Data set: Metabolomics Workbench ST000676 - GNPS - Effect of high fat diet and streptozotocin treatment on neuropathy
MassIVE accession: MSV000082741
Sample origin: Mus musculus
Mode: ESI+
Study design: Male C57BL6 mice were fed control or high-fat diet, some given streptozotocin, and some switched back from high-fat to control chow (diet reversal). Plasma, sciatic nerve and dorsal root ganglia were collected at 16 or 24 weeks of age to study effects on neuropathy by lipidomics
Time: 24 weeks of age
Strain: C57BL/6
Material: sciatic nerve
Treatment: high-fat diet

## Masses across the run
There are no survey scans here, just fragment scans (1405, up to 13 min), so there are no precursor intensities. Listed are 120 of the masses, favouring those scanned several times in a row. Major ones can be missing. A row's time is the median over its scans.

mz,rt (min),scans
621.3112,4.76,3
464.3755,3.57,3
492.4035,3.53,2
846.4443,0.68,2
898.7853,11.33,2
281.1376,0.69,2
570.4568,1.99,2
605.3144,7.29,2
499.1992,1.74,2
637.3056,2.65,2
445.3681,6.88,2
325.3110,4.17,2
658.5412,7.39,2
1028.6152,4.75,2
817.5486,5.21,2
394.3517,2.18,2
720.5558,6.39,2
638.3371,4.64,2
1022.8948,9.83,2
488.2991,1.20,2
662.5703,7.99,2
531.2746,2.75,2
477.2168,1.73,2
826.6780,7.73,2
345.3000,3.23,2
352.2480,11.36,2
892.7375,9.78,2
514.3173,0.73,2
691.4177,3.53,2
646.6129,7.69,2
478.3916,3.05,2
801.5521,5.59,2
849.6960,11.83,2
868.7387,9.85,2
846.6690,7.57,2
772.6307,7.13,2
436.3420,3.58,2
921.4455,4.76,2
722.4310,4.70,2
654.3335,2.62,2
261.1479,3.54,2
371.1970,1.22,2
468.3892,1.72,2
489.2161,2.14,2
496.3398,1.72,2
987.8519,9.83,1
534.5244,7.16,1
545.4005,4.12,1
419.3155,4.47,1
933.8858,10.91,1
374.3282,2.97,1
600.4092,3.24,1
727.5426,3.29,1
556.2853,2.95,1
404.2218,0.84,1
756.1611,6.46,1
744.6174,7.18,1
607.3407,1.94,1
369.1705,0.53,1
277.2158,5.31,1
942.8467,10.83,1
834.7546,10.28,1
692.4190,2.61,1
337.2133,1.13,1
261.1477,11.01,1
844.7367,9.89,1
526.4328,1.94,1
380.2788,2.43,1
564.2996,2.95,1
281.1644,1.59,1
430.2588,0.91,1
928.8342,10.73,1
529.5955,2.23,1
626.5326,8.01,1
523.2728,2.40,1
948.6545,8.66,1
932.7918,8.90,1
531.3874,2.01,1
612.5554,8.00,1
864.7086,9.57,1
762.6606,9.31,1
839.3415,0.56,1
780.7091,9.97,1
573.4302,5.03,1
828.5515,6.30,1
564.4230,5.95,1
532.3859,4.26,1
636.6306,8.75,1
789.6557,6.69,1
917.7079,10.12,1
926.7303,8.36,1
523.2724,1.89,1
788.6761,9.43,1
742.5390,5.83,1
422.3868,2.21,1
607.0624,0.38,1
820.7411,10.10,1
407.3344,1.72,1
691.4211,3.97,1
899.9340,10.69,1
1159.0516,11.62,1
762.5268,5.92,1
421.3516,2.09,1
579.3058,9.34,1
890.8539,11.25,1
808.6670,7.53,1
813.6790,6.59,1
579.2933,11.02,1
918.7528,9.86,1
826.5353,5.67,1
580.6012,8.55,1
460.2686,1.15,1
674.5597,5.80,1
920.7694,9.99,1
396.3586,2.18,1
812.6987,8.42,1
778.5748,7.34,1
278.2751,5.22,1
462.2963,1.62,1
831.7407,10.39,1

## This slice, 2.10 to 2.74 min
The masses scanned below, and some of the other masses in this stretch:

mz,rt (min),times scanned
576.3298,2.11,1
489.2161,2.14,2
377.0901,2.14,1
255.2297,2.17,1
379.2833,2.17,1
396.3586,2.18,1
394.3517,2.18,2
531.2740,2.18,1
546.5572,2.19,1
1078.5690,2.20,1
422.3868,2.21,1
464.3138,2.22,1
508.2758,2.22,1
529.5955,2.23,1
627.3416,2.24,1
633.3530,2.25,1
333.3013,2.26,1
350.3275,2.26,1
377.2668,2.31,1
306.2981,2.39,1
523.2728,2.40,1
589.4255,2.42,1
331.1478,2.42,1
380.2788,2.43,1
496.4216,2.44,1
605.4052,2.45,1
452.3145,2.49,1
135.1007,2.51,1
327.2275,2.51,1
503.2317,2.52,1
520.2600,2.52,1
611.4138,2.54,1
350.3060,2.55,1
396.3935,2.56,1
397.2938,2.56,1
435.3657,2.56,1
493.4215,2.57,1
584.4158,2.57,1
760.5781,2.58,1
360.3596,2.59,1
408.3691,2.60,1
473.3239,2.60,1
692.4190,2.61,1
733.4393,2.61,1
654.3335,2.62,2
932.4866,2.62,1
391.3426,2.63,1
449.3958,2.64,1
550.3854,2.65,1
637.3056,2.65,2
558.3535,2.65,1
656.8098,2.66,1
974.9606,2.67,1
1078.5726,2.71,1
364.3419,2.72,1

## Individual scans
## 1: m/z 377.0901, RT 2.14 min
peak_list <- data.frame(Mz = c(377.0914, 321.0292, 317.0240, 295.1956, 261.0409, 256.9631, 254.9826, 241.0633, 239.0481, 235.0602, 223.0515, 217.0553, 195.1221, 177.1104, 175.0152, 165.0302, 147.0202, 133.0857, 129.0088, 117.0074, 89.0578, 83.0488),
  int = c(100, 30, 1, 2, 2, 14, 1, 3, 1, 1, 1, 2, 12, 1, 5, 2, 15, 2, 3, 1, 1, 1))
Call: Probably not a sample metabolite as such: iron adduct ion, FeC17H23NO5+. Estimated probability 0.82.

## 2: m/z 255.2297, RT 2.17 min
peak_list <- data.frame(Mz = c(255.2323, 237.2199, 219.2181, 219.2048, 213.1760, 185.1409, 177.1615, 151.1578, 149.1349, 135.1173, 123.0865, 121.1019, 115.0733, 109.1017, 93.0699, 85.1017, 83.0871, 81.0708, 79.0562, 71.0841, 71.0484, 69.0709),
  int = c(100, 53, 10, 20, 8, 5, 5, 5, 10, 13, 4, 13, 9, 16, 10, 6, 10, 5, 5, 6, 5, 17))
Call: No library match. No confident formula.

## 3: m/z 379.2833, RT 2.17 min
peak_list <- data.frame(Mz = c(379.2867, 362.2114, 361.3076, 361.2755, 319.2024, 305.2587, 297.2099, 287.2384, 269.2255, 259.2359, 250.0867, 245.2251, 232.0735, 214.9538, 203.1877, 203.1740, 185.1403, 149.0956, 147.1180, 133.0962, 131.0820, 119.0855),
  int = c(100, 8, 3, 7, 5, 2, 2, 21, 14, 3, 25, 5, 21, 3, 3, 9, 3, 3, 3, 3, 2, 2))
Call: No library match. No confident formula. Low-mass fragments fit 133.0962 C5H13N2O2+, 119.0855 C9H11+.

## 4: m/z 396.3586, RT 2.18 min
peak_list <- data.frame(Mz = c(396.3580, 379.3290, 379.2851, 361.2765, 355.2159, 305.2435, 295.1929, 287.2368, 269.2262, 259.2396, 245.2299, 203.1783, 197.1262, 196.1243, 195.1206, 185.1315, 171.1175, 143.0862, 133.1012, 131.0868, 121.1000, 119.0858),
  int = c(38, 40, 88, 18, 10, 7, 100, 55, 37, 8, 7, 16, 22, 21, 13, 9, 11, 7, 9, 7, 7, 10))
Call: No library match. No confident formula. Low-mass fragments fit 133.1012 C10H13+, 121.1000 C9H13+, 119.0858 C9H11+.

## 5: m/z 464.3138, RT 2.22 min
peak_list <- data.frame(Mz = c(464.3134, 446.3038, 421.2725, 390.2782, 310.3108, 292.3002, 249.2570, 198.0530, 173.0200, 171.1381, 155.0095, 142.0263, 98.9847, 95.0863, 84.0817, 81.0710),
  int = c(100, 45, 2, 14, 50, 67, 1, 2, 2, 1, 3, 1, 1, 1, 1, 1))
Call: Composition C23H47NO6P+; not identified further. Estimated probability 1.00. Class: Glycerophospholipids.
Peak assignments: m/z 464.3134 C23H47NO6P+ (precursor); m/z 446.3038 C23H45NO5P+ (loss of H2O); m/z 310.3108 C20H40NO+ (loss of C3H7O5P); m/z 292.3002 C20H38N+ (loss of C3H9O6P); m/z 155.0095 C3H8O5P+

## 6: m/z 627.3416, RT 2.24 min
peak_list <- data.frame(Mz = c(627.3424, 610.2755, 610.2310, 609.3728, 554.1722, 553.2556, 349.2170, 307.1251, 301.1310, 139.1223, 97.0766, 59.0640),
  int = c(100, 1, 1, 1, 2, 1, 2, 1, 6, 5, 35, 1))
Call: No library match. No confident formula. Low-mass fragments fit 139.1223 C8H15N2+, 97.0766 C5H9N2+.

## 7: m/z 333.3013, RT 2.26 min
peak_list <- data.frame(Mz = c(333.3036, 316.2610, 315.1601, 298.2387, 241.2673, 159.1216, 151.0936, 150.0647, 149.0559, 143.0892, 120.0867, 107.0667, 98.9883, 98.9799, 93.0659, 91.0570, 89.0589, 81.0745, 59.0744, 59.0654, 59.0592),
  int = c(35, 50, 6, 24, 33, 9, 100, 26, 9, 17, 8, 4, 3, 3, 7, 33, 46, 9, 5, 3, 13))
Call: Composition C19H41O4+; not identified further. A better scan would help confirm this.

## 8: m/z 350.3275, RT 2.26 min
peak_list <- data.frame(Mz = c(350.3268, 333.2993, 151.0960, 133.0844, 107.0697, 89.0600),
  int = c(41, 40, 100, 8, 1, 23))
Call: Tentatively 2-[2-(2-tridecoxyethoxy)ethoxy]ethanol, CCCCCCCCCCCCCOCCOCCOCCO or a related isomer (C19H40O4, [M+NH4]+). Estimated probability 0.51. Class: Organooxygen compounds.
Peak assignments: m/z 350.3268 C19H44NO4+ (precursor); m/z 333.2993 C19H41O4+ (loss of NH3); m/z 151.0960 C6H15O4+ (loss of C13H29N)

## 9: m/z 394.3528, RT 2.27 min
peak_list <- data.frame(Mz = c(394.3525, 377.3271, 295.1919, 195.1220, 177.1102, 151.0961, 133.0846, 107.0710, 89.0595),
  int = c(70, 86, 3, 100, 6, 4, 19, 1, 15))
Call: Likely formula C21H44O5 ([M+NH4]+, ion C21H48NO5+). Estimated probability 0.95. Class: Organooxygen compounds.
Ranked candidates for C21H44O5 [M+NH4]+: 2-[2-[2-(2-tridecoxyethoxy)ethoxy]ethoxy]ethanol, CCCCCCCCCCCCCOCCOCCOCCOCCO 0.26; 2-[2-[2-[2-(11-methyldodecoxy)ethoxy]ethoxy]ethoxy]ethanol, CC(C)CCCCCCCCCCOCCOCCOCCOCCO 0.03; none of these 0.71
Peak assignments: m/z 394.3525 C21H48NO5+ (precursor); m/z 195.1220 C8H19O5+ (loss of C13H29N)

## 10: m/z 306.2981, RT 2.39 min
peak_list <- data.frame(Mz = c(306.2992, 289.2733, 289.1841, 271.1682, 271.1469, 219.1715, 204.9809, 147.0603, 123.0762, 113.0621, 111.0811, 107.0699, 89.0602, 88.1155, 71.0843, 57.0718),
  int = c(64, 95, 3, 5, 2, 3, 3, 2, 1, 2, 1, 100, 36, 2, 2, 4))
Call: Likely formula C17H36O3 ([M+NH4]+, ion C17H40NO3+). Estimated probability 0.95. Class: Organooxygen compounds.
Ranked candidates for C17H36O3 [M+NH4]+: 2-(2-tridecoxyethoxy)ethanol, CCCCCCCCCCCCCOCCOCCO 0.44; 2-[2-(11-methyldodecoxy)ethoxy]ethanol, CC(C)CCCCCCCCCCOCCOCCO 0.03; none of these 0.53
Peak assignments: m/z 306.2992 C17H40NO3+ (precursor); m/z 289.2733 C17H37O3+ (loss of NH3); m/z 107.0699 C4H11O3+ (loss of C13H29N)

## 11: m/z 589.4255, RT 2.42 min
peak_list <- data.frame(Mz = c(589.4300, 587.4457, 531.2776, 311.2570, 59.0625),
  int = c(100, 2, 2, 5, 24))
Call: Best ion formula, uncertain: C30H62NaO9+. This ion alone may not settle the call.

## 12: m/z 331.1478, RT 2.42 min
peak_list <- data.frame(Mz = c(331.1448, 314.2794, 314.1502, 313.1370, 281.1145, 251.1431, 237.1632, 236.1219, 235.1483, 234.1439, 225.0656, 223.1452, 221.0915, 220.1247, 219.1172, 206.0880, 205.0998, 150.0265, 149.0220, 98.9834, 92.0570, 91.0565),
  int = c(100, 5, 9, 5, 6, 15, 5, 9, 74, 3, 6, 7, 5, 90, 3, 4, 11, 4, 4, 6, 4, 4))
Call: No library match. Candidate ion formulas, none certain: C18H23N2O2S+, score 0.19.

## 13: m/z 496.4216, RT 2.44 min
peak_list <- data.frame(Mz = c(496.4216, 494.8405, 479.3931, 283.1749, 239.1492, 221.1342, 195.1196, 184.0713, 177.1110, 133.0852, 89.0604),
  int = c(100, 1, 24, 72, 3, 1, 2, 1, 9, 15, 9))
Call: Likely formula C26H54O7 ([M+NH4]+, ion C26H58NO7+). Estimated probability 0.99. Class: Organooxygen compounds.
Peak assignments: m/z 496.4216 C26H58NO7+ (precursor); m/z 479.3931 C26H55O7+ (loss of NH3); m/z 283.1749 C12H27O7+

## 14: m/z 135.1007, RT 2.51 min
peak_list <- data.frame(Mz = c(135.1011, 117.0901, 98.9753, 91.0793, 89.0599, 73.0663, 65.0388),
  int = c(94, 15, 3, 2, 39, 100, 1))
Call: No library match. No confident formula. Precursor loses H2O to 117.0901. Low-mass fragments fit 89.0599 C4H9O2+.

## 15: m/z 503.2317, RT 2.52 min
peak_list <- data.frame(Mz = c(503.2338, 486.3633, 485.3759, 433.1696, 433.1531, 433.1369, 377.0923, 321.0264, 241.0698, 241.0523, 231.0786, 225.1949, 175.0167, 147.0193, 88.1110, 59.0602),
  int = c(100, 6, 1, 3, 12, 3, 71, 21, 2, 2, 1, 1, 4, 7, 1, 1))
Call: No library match. Candidate ion formulas, none certain: C24H41O7P2+, score 0.63. Top candidate: [M+H]+ of C24H40O7P2. Assuming C24H41O7P2+: peaks explained: 433.1696 C23H31O4P2+, 433.1531 C19H31O7P2+, 377.0923 C15H23O7P2+, 321.0264 C11H15O7P2+, 147.0193 C5H8O3P+.

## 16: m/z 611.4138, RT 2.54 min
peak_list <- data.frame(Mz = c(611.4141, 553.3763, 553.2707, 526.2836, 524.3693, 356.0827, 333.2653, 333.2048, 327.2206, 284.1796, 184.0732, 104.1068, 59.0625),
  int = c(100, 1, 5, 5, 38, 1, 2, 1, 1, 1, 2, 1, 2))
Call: Best ion formula, uncertain: C31H61N2NaO6P+.

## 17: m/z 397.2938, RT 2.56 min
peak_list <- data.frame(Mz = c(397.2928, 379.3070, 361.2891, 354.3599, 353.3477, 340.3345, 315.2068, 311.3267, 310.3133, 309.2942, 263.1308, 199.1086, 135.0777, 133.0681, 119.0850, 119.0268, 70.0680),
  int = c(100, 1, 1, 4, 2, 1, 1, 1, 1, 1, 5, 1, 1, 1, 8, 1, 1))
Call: Best ion formula, uncertain: C21H42NaO5+. This ion alone may not settle the call.

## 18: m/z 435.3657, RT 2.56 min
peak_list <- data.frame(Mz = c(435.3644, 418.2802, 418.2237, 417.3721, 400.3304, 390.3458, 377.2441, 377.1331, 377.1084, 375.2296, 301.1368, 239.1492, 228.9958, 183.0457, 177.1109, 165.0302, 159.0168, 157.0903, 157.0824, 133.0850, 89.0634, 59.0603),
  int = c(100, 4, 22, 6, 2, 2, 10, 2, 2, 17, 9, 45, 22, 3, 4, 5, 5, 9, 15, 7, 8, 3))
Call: Best ion formula, uncertain: C24H51O6+. A better scan would help confirm this.

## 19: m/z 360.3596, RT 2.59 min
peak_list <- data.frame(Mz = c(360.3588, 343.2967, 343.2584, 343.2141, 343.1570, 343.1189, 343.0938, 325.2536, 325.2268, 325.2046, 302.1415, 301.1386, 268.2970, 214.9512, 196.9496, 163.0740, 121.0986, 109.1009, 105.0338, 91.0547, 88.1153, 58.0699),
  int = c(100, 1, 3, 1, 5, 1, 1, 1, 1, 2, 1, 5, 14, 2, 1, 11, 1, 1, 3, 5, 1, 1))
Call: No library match. No confident formula. Low-mass fragments fit 109.1009 C8H13+, 91.0547 C7H7+.

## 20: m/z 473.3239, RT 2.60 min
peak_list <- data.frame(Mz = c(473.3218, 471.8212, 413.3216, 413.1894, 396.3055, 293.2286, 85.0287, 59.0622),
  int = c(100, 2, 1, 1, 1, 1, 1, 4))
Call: Best ion formula, uncertain: C24H50KO6+. This ion alone may not settle the call.

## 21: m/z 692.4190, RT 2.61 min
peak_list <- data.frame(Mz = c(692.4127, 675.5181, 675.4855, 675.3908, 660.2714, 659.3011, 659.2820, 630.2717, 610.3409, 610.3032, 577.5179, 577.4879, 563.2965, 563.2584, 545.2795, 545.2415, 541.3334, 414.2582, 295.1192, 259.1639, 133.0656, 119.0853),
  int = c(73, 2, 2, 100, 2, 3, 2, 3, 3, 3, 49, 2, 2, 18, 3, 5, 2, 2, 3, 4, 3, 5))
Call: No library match. No confident formula. Precursor loses NH3 to 675.3908. Low-mass fragments fit 119.0853 C9H11+.

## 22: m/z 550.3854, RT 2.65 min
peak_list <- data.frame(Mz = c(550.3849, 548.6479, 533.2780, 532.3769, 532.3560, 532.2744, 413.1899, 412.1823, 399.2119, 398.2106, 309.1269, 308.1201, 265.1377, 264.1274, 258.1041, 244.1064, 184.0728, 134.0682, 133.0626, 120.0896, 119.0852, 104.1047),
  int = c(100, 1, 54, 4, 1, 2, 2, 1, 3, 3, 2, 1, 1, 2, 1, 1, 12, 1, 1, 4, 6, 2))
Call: Composition C28H57NO7P+; not identified further.

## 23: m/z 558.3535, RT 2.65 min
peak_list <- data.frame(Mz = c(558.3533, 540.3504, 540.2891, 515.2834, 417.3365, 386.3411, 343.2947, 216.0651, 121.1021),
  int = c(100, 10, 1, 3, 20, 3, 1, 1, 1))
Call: Lipid: LPE 24:4 (C29H52NO7P, [M+H]+).
Peak assignments: m/z 558.3533 C29H53NO7P+ (precursor); m/z 417.3365 C27H45O3+ (loss of C2H8NO4P); m/z 386.3411 C26H44NO+ (loss of C3H9O6P)

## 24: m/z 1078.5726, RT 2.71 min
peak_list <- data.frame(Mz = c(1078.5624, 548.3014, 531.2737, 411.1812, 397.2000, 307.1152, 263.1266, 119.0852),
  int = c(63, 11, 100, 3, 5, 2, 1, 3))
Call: Best ion formula, uncertain: C66H80NO12+. This ion alone may not settle the call. Some main peaks are unassigned, so the spectrum may be mixed.

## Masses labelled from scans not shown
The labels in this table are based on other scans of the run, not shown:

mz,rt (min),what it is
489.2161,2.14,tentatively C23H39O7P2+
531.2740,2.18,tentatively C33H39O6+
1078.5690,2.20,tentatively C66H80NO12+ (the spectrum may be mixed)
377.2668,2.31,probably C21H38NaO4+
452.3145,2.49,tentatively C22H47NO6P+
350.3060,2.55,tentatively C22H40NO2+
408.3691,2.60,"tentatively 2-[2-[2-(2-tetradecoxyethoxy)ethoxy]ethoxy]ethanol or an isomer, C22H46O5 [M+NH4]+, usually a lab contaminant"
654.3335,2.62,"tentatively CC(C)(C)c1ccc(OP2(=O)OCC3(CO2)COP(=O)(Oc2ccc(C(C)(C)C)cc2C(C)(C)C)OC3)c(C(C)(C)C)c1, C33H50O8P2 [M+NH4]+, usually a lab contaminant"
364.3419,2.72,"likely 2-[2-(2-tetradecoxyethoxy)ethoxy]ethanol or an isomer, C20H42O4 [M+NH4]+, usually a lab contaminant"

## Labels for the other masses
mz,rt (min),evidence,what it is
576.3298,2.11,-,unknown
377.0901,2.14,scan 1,probably an iron adduct ion
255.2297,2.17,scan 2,unknown
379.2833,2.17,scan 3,unknown
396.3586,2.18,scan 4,unknown
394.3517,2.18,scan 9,probably C21H44O5 [M+NH4]+
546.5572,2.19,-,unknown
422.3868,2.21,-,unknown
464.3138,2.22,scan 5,C23H47NO6P+
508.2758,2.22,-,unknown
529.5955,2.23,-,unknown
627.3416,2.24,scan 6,unknown
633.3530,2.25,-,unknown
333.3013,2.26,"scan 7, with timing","probably [M+H]+ of the molecule that gives 350.3275 (tentatively 2-[2-(2-tridecoxyethoxy)ethoxy]ethanol or an isomer), usually a lab contaminant"
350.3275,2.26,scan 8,"tentatively 2-[2-(2-tridecoxyethoxy)ethoxy]ethanol or an isomer, C19H40O4 [M+NH4]+, usually a lab contaminant"
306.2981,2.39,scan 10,probably C17H36O3 [M+NH4]+
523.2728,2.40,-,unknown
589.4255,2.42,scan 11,tentatively C30H62NaO9+
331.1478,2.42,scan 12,unknown
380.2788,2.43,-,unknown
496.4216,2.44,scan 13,probably C26H54O7 [M+NH4]+
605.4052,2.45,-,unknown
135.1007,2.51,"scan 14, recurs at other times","unknown (perhaps background, or a peak's tail)"
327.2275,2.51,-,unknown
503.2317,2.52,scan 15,unknown
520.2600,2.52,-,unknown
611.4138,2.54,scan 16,tentatively C31H61N2NaO6P+
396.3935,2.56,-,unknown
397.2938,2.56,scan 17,tentatively C21H42NaO5+
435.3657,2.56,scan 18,tentatively C24H51O6+
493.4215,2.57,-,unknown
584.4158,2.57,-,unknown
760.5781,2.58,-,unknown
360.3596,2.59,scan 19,unknown
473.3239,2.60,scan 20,tentatively C24H50KO6+
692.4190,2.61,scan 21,unknown
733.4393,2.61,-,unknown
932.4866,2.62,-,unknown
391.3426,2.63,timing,"probably [M+H]+ of the molecule that gives 408.3691 (C22H46O5), usually a lab contaminant"
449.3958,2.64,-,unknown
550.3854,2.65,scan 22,probably C28H57NO7P+
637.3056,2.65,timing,"probably [M+H]+ of the molecule that gives 654.3335 (C33H50O8P2), usually a lab contaminant"
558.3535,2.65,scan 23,"LPE 24:4, C29H52NO7P [M+H]+"
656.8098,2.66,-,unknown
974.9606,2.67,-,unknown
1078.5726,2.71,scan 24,tentatively C66H80NO12+ (the spectrum may be mixed)

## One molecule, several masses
- At 2.26 min, 2 masses probably come from one molecule, tentatively 2-[2-(2-tridecoxyethoxy)ethoxy]ethanol or an isomer (C19H40O4), usually a lab contaminant: 350.3275 [M+NH4]+ and 333.3013 [M+H]+.
- At 2.60 min, 2 masses probably come from one molecule, tentatively 2-[2-[2-(2-tetradecoxyethoxy)ethoxy]ethoxy]ethanol or an isomer (C22H46O5), usually a lab contaminant: 408.3691 [M+NH4]+ and 391.3426 [M+H]+.
- At 2.62 min, 2 masses probably come from one molecule, tentatively CC(C)(C)c1ccc(OP2(=O)OCC3(CO2)COP(=O)(Oc2ccc(C(C)(C)C)cc2C(C)(C)C)OC3)c(C(C)(C)C)c1 (C33H50O8P2), usually a lab contaminant: 654.3335 [M+NH4]+ and 637.3056 [M+H]+.